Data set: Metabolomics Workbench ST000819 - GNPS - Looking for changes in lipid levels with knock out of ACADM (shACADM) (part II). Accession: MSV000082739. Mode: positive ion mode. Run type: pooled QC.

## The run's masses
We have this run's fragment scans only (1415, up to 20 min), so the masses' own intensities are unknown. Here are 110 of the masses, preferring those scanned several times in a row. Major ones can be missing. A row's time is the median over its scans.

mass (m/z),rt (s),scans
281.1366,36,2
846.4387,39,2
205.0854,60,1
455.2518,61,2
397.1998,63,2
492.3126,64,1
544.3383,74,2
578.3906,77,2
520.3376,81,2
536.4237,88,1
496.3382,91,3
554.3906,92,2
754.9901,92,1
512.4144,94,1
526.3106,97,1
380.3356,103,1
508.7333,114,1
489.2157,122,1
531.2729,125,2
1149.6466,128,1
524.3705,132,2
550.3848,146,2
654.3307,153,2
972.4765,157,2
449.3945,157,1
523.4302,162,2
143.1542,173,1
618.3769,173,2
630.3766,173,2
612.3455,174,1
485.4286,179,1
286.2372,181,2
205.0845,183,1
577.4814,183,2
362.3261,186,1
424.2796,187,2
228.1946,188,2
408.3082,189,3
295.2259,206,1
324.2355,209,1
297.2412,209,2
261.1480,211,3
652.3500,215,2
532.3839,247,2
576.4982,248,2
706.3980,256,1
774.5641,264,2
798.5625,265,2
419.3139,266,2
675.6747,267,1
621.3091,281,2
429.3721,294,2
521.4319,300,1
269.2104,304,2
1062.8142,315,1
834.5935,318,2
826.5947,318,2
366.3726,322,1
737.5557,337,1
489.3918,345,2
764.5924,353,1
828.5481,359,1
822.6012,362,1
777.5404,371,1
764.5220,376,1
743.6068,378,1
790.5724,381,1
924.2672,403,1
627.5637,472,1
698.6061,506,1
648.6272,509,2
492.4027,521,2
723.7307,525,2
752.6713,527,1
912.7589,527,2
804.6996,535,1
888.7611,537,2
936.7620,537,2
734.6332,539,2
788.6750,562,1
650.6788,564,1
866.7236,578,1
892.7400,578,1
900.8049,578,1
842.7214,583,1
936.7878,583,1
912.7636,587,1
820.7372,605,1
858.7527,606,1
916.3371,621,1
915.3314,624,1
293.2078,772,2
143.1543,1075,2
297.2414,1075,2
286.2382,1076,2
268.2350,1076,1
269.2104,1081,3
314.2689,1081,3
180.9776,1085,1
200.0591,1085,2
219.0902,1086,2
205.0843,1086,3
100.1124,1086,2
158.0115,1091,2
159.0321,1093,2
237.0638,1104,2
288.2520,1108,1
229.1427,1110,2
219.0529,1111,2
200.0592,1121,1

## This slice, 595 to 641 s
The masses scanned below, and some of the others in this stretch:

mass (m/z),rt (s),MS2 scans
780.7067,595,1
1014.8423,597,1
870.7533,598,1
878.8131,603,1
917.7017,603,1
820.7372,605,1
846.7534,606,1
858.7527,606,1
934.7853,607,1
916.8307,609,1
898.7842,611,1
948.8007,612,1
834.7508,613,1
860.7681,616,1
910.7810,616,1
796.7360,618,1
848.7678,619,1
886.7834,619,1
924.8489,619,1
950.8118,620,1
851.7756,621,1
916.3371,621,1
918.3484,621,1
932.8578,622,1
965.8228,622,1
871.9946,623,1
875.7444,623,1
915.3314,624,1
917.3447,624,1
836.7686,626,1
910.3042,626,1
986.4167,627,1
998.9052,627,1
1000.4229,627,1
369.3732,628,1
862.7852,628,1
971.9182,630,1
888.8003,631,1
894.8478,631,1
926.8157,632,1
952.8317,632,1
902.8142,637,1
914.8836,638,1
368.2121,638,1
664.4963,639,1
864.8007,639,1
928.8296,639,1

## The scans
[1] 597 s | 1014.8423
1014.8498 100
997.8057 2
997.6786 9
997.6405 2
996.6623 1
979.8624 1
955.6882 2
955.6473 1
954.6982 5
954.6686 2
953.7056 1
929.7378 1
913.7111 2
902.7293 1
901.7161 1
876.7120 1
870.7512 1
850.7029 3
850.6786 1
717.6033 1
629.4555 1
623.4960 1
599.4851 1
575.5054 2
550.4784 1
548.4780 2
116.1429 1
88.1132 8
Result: Low-mass fragments fit 116.1429 C7H18N+.

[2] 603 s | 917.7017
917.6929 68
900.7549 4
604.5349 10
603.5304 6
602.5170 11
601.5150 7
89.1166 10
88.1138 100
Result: Best ion formula, uncertain: C57H98KO6+. Another ion of the same compound would help confirm this.

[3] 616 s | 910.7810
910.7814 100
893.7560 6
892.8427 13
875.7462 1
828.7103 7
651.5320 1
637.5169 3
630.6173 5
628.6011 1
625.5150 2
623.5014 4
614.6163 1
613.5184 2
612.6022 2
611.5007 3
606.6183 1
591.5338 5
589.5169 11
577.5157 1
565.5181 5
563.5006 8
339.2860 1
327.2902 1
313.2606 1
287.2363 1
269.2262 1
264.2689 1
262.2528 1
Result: Ion formula C58H104NO6+; adduct and structure open. Likely class: Glycerolipids.
Assigned peaks: 262.2528 C18H32N+; 264.2689 C18H34N+; 269.2262 C20H29+; 287.2363 C20H31O+; 327.2902 C20H39O3+; 563.5006 C36H67O4+; 565.5181 C36H69O4+; 589.5169 C38H69O4+; 591.5338 C38H71O4+; 606.6183 C40H80NO2+; 611.5007 C40H67O4+; 613.5184 C40H69O4+; 623.5014 C41H67O4+; 628.6011 C42H78NO2+; 630.6173 C42H80NO2+; 637.5169 C42H69O4+; 651.5320 C43H71O4+; 828.7103 C52H94NO6+ loss of C6H10; 875.7462 C58H99O5+ loss of H2O + NH3; 893.7560 C58H101O6+ loss of NH3; 910.7814 C58H104NO6+ (precursor)

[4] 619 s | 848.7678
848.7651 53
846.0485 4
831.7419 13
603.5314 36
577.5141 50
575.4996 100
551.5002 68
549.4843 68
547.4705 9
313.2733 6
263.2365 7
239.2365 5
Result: [M+NH4]+ of TG 50:2, C53H98O6 (rule-based lipid annotation). Only the total of carbons and double bonds is known.
Assigned peaks: 239.2365 C16H31O+; 263.2365 C18H31O+; 313.2733 C19H37O3+; 547.4705 C35H63O4+; 603.5314 C39H71O4+; 831.7419 C53H99O6+ loss of NH3; 848.7651 C53H102NO6+ (precursor)

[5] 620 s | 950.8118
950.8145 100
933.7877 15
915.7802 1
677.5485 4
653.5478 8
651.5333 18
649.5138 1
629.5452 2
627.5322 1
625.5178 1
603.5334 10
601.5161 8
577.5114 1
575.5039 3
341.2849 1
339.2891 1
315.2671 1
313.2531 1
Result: [M+NH4]+ of TG 58:7, C61H104O6 (rule-based lipid annotation). Only the total of carbons and double bonds is known.
Assigned peaks: 313.2531 C22H33O+; 315.2671 C22H35O+; 339.2891 C21H39O3+; 575.5039 C37H67O4+; 601.5161 C39H69O4+; 603.5334 C39H71O4+; 625.5178 C41H69O4+; 627.5322 C41H71O4+; 651.5333 C43H71O4+; 653.5478 C43H73O4+; 677.5485 C45H73O4+; 915.7802 C61H103O5+ loss of H2O + NH3; 933.7877 C61H105O6+ loss of NH3; 950.8145 C61H108NO6+ (precursor)

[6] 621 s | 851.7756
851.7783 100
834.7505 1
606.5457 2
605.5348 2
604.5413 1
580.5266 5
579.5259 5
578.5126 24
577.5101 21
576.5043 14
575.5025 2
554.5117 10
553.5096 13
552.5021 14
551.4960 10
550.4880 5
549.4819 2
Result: Best ion formula, uncertain: C52H103N2O6+. Another ion of the same compound would help confirm this.
Assigned peaks: 549.4819 C30H65N2O6+; 552.5021 C34H66NO4+; 554.5117 C34H68NO4+; 575.5025 C32H67N2O6+; 577.5101 C36H67NO4+•; 578.5126 C36H68NO4+; 606.5457 C38H72NO4+; 834.7505 C52H100NO6+ loss of NH3; 851.7783 C52H103N2O6+ (precursor)

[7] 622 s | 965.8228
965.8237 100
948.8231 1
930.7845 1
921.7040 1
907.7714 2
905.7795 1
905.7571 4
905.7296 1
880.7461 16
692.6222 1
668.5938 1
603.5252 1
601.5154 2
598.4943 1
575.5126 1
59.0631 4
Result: Best ion formula, uncertain: C61H109N2O6+. Another ion of the same compound would help confirm this.

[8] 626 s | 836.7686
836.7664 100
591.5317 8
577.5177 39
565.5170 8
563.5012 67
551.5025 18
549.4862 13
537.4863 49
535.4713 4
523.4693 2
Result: triacylglycerol; TG 49:1; C52H98O6; [M+NH4]+. Only the total of carbons and double bonds is known.
Assigned peaks: 535.4713 C34H63O4+; 537.4863 C34H65O4+; 549.4862 C35H65O4+; 551.5025 C35H67O4+; 563.5012 C36H67O4+; 565.5170 C36H69O4+; 577.5177 C37H69O4+; 591.5317 C38H71O4+; 836.7664 C52H102NO6+ (precursor)

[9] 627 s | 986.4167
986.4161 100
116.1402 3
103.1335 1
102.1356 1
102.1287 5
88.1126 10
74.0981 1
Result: Low-mass fragments fit 102.1287 C6H16N+, 88.1126 C5H14N+.

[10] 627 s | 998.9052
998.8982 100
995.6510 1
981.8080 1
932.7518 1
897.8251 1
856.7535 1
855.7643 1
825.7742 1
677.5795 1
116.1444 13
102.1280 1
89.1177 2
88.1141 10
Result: Low-mass fragments fit 116.1444 C7H18N+, 102.1280 C6H16N+.

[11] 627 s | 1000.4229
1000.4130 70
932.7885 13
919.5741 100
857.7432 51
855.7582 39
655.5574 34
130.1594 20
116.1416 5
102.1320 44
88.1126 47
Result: Low-mass fragments fit 130.1594 C8H20N+, 88.1126 C5H14N+.

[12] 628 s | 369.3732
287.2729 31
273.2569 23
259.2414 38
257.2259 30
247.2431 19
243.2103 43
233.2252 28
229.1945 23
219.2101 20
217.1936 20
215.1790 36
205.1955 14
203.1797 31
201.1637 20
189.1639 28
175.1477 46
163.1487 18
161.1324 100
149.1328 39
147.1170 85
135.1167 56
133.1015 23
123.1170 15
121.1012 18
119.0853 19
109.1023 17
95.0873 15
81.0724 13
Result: Formula candidates: C24H49O2+, score 0.28. Low-mass fragments fit 163.1487 C12H19+, 161.1324 C12H17+, 149.1328 C11H17+, 147.1170 C11H15+, 135.1167 C10H15+, 133.1015 C10H13+, 123.1170 C9H15+, 121.1012 C9H13+, 119.0853 C9H11+.

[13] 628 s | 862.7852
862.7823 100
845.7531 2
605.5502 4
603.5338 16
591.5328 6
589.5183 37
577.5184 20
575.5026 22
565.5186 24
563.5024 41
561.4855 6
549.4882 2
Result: Lipid: TG 51:2 (C54H100O6, [M+NH4]+). Only the total of carbons and double bonds is known.
Assigned peaks: 549.4882 C35H65O4+; 561.4855 C36H65O4+; 563.5024 C36H67O4+; 565.5186 C36H69O4+; 575.5026 C37H67O4+; 577.5184 C37H69O4+; 589.5183 C38H69O4+; 591.5328 C38H71O4+; 603.5338 C39H71O4+; 605.5502 C39H73O4+; 862.7823 C54H104NO6+ (precursor)

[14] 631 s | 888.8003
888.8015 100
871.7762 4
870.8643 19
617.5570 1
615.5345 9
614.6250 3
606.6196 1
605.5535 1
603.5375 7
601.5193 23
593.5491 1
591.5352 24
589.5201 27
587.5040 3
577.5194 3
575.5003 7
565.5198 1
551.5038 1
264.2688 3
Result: triacylglycerol; TG 53:3; C56H102O6; [M+NH4]+. Only the total of carbons and double bonds is known.
Assigned peaks: 264.2688 C18H34N+; 565.5198 C36H69O4+; 575.5003 C37H67O4+; 577.5194 C37H69O4+; 587.5040 C38H67O4+; 589.5201 C38H69O4+; 591.5352 C38H71O4+; 593.5491 C38H73O4+; 601.5193 C39H69O4+; 603.5375 C39H71O4+; 606.6196 C40H80NO2+; 614.6250 C42H80NO+; 615.5345 C40H71O4+; 871.7762 C56H103O6+ loss of NH3; 888.8015 C56H106NO6+ (precursor)

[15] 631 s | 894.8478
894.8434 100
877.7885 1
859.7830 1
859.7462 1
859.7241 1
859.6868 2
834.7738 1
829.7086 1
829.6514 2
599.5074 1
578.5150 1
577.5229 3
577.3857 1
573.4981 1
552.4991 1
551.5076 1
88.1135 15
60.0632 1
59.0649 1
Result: Best ion formula, uncertain: C56H112NO6+. This scan alone may not settle the call.

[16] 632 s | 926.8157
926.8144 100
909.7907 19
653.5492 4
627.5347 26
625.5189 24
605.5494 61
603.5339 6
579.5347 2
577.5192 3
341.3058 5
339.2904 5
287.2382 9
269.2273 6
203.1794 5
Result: triacylglycerol; TG 56:5; C59H104O6; [M+NH4]+.
Assigned peaks: 203.1794 C15H23+; 269.2273 C20H29+; 287.2382 C20H31O+; 339.2904 C21H39O3+; 341.3058 C21H41O3+; 577.5192 C37H69O4+; 603.5339 C39H71O4+; 605.5494 C39H73O4+; 625.5189 C41H69O4+; 627.5347 C41H71O4+; 653.5492 C43H73O4+; 909.7907 C59H105O6+ loss of NH3; 926.8144 C59H108NO6+ (precursor)

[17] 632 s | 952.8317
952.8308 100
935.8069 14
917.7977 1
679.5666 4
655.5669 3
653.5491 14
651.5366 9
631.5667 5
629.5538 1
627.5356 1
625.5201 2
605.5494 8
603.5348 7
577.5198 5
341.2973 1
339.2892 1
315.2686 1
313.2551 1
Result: triacylglycerol; TG 58:6; C61H106O6; [M+NH4]+.
Assigned peaks: 315.2686 C22H35O+; 339.2892 C21H39O3+; 577.5198 C37H69O4+; 603.5348 C39H71O4+; 605.5494 C39H73O4+; 625.5201 C41H69O4+; 627.5356 C41H71O4+; 629.5538 C41H73O4+; 631.5667 C41H75O4+; 651.5366 C43H71O4+; 653.5491 C43H73O4+; 655.5669 C43H75O4+; 679.5666 C45H75O4+; 917.7977 C61H105O5+ loss of H2O + NH3; 935.8069 C61H107O6+ loss of NH3; 952.8308 C61H110NO6+ (precursor)

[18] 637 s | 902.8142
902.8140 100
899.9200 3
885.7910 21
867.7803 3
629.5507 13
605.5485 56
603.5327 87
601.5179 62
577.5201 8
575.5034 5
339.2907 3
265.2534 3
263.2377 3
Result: Lipid: TG 54:3 (C57H104O6, [M+NH4]+).
Assigned peaks: 575.5034 C37H67O4+; 577.5201 C37H69O4+; 601.5179 C39H69O4+; 603.5327 C39H71O4+; 605.5485 C39H73O4+; 629.5507 C41H73O4+; 885.7910 C57H105O6+ loss of NH3; 902.8140 C57H108NO6+ (precursor)

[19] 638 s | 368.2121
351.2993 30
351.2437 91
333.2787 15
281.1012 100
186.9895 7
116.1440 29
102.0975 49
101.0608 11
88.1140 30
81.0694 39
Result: Low-mass fragments fit 116.1440 C7H18N+, 81.0694 C6H9+.

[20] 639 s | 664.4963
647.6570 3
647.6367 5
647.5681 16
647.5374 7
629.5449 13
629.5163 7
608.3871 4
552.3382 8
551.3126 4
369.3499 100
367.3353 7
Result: Best ion formula, uncertain: C39H70NO5S+.
Assigned peaks: 367.3353 C27H43+; 369.3499 C27H45+

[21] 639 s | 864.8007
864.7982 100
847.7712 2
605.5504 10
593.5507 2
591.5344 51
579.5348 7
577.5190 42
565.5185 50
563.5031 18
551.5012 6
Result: triacylglycerol; TG 51:1; C54H102O6; [M+NH4]+.
Assigned peaks: 551.5012 C35H67O4+; 563.5031 C36H67O4+; 565.5185 C36H69O4+; 577.5190 C37H69O4+; 579.5348 C37H71O4+; 591.5344 C38H71O4+; 605.5504 C39H73O4+; 864.7982 C54H106NO6+ (precursor)

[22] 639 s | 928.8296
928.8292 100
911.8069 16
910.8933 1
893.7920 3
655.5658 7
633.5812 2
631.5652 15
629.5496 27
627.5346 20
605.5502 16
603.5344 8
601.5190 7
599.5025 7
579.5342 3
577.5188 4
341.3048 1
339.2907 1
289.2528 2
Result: [M+NH4]+ of TG 56:4, C59H106O6 (rule-based lipid annotation).
Assigned peaks: 289.2528 C20H33O+; 577.5188 C37H69O4+; 579.5342 C37H71O4+; 599.5025 C39H67O4+; 601.5190 C39H69O4+; 603.5344 C39H71O4+; 605.5502 C39H73O4+; 627.5346 C41H71O4+; 629.5496 C41H73O4+; 631.5652 C41H75O4+; 633.5812 C41H77O4+; 655.5658 C43H75O4+; 893.7920 C59H105O5+ loss of H2O + NH3; 911.8069 C59H107O6+ loss of NH3; 928.8292 C59H110NO6+ (precursor)

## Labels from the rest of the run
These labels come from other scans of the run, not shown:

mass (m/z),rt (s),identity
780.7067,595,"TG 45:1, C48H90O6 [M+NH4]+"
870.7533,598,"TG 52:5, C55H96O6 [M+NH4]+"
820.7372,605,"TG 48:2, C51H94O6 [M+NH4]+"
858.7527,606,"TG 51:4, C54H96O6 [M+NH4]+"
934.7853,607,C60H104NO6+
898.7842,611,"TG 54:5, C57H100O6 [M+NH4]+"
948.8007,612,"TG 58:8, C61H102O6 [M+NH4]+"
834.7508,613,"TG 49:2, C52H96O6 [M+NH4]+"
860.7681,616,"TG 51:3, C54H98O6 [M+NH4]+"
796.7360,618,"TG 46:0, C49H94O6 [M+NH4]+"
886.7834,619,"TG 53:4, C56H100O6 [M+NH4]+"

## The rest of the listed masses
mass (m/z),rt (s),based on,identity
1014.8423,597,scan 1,not assigned
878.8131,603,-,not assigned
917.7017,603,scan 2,tentatively C57H98KO6+
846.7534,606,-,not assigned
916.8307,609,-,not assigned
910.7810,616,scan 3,C58H104NO6+
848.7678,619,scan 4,"TG 50:2, C53H98O6 [M+NH4]+"
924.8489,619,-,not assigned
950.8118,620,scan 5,"TG 58:7, C61H104O6 [M+NH4]+"
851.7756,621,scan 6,tentatively C52H103N2O6+
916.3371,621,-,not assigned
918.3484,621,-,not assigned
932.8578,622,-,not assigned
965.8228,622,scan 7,tentatively C61H109N2O6+
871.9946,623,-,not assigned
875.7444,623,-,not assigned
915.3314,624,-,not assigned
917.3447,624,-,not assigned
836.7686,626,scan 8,"TG 49:1, C52H98O6 [M+NH4]+"
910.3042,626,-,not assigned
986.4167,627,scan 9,not assigned
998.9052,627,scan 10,not assigned
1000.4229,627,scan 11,not assigned
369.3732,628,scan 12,not assigned
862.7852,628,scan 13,"TG 51:2, C54H100O6 [M+NH4]+"
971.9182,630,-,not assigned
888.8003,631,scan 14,"TG 53:3, C56H102O6 [M+NH4]+"
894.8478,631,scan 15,tentatively C56H112NO6+
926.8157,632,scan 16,"TG 56:5, C59H104O6 [M+NH4]+"
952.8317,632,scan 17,"TG 58:6, C61H106O6 [M+NH4]+"
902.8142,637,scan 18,"TG 54:3, C57H104O6 [M+NH4]+"
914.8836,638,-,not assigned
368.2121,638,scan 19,not assigned
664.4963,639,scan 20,tentatively C39H70NO5S+
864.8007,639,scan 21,"TG 51:1, C54H102O6 [M+NH4]+"
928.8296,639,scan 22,"TG 56:4, C59H106O6 [M+NH4]+"